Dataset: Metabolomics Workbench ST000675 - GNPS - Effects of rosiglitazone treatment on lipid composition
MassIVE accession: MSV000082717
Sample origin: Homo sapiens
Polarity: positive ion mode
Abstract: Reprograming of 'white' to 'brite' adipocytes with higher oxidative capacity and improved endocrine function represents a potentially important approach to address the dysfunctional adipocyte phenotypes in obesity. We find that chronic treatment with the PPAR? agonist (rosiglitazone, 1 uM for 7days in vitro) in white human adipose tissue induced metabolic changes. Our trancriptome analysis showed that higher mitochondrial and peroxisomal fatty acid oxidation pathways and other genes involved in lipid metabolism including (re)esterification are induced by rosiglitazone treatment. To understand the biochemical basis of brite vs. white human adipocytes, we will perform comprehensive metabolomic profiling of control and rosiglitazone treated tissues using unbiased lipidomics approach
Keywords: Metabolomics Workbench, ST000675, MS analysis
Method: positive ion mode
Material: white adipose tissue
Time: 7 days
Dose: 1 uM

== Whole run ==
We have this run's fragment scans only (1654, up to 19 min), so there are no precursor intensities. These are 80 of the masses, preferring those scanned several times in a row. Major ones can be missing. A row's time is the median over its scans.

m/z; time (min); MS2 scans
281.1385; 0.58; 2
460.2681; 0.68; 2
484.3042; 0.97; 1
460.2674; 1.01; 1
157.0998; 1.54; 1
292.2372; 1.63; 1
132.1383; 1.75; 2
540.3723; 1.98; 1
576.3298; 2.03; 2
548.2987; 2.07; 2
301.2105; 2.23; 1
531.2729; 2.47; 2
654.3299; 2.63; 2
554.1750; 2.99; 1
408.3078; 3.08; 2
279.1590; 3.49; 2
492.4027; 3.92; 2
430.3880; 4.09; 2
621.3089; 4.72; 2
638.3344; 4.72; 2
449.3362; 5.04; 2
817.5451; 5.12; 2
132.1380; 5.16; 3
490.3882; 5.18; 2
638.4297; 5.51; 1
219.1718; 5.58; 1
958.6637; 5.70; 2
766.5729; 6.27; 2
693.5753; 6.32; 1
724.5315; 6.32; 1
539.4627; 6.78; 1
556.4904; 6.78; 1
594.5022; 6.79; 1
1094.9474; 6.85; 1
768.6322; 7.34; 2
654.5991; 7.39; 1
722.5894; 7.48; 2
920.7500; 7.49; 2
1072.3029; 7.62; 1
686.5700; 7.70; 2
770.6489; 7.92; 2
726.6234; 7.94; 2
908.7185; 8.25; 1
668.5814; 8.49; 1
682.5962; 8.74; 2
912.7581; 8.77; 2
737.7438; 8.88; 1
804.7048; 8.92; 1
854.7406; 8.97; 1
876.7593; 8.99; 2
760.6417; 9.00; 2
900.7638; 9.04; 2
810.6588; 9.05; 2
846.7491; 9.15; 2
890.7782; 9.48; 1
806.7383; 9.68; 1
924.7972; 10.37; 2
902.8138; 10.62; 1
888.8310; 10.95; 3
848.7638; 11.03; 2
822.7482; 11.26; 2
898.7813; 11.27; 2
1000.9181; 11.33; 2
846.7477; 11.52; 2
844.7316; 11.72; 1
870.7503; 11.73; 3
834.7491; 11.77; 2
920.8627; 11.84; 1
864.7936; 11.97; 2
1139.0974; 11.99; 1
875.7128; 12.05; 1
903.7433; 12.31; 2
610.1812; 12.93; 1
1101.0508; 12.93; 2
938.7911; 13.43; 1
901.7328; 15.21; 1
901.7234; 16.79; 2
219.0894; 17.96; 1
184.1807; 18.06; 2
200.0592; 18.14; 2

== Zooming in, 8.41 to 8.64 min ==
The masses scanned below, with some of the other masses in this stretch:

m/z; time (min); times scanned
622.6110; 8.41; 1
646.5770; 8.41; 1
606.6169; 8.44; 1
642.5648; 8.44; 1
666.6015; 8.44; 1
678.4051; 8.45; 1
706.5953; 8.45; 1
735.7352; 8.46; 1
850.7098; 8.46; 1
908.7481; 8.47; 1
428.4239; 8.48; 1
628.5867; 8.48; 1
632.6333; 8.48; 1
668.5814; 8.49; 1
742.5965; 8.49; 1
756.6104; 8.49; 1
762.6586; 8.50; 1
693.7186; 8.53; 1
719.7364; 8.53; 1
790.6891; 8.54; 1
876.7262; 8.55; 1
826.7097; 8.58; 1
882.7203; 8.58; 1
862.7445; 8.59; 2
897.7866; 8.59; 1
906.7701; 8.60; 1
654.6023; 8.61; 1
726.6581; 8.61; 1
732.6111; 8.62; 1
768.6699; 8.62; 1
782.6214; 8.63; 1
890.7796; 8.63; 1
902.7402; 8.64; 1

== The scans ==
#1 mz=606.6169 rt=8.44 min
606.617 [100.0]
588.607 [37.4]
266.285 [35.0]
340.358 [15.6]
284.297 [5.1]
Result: The ion is C40H80NO2+. Class: Sphingolipids.

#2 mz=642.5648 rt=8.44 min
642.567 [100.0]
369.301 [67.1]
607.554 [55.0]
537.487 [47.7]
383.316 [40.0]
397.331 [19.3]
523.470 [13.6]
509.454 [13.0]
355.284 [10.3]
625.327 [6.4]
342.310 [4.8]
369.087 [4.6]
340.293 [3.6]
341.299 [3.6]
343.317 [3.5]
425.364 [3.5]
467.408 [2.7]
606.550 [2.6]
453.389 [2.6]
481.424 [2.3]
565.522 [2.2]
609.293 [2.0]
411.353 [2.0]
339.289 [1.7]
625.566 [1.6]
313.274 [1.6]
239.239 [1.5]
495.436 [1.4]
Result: Ion formula probably C38H76NO6+.

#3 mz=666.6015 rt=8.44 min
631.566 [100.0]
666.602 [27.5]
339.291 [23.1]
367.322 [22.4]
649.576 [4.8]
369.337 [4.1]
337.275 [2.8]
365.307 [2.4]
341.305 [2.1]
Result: [M+NH4]+ of DG 18:1_20:1, C41H76O5 (rule-based lipid annotation).

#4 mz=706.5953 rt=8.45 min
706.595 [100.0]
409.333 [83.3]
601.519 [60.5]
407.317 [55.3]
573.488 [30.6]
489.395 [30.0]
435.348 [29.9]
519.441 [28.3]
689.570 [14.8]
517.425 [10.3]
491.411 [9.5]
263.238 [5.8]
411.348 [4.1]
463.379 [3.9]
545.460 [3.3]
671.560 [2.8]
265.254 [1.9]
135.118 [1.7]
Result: Level 3: TG 40:3 | C43H76O6 | [M+NH4]+.

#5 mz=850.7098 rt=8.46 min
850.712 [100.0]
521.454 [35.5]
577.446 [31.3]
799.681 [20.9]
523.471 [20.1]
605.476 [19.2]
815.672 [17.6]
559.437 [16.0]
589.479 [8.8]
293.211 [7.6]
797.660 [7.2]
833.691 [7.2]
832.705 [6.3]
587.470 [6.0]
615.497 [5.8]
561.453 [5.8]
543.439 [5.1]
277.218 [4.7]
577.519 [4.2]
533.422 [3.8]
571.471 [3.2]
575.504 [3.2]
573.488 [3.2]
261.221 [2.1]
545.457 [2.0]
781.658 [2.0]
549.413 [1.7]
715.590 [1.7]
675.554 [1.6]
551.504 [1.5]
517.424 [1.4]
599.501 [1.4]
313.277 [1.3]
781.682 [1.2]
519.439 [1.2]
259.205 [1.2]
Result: Neutral losses: NH3 to 833.691, H2O to 832.705. Ion formula probably C51H96NO8+.

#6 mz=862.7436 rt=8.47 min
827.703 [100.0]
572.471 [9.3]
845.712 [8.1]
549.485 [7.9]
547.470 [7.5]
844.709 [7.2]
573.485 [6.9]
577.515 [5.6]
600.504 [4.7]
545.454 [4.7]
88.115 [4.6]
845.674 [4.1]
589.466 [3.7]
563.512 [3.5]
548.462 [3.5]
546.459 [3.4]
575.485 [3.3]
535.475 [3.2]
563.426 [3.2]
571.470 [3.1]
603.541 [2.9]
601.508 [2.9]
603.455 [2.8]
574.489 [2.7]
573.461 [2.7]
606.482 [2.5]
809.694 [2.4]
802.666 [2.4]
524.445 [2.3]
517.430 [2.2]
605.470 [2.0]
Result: Ion formula probably C53H100NO7+. Another ion of the same compound would help confirm this.

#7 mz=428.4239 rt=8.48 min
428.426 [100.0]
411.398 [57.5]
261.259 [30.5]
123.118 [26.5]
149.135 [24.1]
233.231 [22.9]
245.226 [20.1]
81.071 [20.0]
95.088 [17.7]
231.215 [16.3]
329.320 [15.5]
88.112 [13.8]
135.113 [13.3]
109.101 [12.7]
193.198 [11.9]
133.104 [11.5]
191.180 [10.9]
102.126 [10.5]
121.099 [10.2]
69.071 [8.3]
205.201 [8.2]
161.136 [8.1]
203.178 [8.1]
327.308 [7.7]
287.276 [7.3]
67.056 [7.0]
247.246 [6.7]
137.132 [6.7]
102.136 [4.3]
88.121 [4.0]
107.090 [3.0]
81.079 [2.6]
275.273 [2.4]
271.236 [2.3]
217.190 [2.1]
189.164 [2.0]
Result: Neutral losses: NH3 to 411.398. Ion formula probably C30H54N+.
Candidates for C30H53N [M+H]+, with the chance of each:
- CC(C)C1CCC2(C)CCC3(C)C(CCC4C5(C)CCC(N)C(C)(C)C5CCC43C)C12, p=15%
- CCCNC1CCC2(C)C(=CCC3C2CCC2(C)C(C(C)CCCC(C)C)CCC32)C1, p=10%
- CC(C)C1CCC2(C)CCC3(C)C(CCC4C5(C)C(N)CCC(C)(C)C5CCC43C)C12, p=9%
- C=CCC1C(N)CCC2(C)C1CCC1C3CCC(C(C)CCCC(C)C)C3(C)CCC12, p=8%
- CC(C)C1CCC2(N)CCC3(C)C(CCC4C5(C)CCC(C)C(C)(C)C5CCC43C)C12, p=8%
- other, p=50%

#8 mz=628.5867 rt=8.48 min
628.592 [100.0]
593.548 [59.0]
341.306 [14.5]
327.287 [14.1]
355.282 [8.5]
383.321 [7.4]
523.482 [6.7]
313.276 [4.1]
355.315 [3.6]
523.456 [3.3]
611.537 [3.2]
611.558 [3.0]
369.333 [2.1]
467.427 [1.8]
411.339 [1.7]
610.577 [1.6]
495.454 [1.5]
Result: [M+NH4]+ of DG 17:0_18:0, C38H74O5 (rule-based lipid annotation).

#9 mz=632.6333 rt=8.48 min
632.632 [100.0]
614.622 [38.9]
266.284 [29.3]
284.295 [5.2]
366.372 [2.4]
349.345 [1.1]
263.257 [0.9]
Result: The ion is C42H82NO2+.

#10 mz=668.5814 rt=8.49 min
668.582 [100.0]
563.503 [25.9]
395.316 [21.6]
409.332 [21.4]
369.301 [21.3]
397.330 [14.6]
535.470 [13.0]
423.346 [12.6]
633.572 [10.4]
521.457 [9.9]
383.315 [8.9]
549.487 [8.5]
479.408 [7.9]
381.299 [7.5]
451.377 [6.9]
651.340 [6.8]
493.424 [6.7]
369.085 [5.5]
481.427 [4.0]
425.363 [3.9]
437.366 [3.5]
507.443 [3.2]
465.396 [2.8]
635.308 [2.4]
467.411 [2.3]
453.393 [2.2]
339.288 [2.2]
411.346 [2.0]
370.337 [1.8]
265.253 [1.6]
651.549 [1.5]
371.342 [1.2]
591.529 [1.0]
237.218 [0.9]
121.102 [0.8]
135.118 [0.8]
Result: The ion is C40H78NO6+.

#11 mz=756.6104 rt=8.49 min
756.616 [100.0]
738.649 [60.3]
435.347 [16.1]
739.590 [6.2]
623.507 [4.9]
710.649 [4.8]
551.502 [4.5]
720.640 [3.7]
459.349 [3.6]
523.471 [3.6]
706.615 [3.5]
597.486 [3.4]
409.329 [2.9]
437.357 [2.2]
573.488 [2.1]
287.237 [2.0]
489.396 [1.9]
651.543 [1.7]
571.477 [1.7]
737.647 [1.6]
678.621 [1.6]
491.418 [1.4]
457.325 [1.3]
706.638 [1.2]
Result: triacylglycerol; TG 44:6; C47H78O6; [M+NH4]+.

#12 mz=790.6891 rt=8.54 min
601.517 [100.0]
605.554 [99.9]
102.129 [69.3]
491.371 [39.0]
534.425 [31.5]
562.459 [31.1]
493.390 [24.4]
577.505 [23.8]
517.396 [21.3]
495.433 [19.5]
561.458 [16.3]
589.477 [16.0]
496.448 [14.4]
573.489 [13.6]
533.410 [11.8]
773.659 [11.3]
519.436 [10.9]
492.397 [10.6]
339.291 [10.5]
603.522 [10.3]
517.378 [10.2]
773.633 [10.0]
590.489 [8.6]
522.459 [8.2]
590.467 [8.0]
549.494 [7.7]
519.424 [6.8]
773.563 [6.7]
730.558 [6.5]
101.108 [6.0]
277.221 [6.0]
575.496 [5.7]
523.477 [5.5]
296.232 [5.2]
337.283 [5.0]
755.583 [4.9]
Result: Ion formula probably C49H92NO6+. Class: Glycerolipids.

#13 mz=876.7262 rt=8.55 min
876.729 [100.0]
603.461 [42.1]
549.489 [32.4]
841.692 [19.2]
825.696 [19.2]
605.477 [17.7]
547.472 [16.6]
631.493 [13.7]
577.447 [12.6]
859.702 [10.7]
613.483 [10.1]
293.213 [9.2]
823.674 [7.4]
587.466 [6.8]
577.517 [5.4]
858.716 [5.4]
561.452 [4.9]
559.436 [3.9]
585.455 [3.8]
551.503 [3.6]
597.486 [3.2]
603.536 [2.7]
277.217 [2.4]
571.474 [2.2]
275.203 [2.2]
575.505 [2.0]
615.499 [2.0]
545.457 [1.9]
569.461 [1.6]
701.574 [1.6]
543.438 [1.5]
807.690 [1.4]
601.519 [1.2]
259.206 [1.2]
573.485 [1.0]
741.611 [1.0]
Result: Neutral losses: NH3 to 859.702, H2O + NH3 to 841.692. Likely formula C53H94O8 ([M+NH4]+, ion C53H98NO8+). Class: Glycerolipids.

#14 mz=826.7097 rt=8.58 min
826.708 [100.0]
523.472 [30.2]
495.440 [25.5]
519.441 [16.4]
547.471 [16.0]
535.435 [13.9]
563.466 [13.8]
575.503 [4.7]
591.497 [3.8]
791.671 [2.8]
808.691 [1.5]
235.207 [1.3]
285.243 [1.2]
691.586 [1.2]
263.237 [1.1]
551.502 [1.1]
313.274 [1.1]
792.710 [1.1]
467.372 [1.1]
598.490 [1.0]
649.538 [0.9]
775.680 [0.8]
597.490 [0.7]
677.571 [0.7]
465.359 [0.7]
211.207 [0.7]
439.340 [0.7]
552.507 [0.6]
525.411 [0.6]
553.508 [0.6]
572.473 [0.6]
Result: Ion formula probably C49H96NO8+.

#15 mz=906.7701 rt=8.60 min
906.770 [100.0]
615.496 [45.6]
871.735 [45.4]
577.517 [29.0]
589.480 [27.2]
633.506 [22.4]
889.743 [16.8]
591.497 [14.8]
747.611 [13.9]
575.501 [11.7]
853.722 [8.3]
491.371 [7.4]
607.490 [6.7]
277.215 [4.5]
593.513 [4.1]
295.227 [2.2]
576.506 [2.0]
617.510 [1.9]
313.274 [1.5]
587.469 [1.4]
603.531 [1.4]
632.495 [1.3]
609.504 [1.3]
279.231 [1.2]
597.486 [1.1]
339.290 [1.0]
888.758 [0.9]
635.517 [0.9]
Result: Neutral losses: H2O + NH3 to 871.735. The ion is C55H104NO8+. Class: Glycerolipids.

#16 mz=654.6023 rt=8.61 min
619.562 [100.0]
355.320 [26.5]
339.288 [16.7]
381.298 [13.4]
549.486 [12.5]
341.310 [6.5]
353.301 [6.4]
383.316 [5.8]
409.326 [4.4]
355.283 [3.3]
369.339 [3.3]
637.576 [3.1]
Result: The fragments point to diacylglycerol: DG 18:1_19:0, C40H76O5, [M+NH4]+. Chain lengths come from the fragments; sn-positions and double-bond positions are open.

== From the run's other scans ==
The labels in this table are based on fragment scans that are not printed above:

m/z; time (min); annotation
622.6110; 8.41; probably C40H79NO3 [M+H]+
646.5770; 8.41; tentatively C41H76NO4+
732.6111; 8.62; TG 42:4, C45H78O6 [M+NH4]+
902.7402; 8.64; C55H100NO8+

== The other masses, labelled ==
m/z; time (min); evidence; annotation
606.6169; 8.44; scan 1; C40H80NO2+
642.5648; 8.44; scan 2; tentatively C38H76NO6+
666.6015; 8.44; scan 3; DG 18:1_20:1, C41H76O5 [M+NH4]+
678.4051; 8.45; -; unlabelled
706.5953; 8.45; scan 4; TG 40:3, C43H76O6 [M+NH4]+
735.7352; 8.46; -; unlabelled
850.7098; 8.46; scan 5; tentatively C51H96NO8+
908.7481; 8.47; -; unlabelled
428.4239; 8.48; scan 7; tentatively C30H54N+
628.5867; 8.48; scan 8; DG 17:0_18:0, C38H74O5 [M+NH4]+
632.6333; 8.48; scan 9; C42H82NO2+
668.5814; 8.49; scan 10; C40H78NO6+
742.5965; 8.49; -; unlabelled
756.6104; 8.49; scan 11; TG 44:6, C47H78O6 [M+NH4]+
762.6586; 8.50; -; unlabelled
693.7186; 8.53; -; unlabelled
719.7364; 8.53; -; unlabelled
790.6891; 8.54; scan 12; tentatively C49H92NO6+
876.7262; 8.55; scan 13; probably C53H94O8 [M+NH4]+
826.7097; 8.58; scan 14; tentatively C49H96NO8+
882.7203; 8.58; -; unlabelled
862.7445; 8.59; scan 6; tentatively C53H100NO7+
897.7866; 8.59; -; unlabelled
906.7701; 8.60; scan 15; C55H104NO8+
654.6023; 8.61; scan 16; DG 18:1_19:0, C40H76O5 [M+NH4]+
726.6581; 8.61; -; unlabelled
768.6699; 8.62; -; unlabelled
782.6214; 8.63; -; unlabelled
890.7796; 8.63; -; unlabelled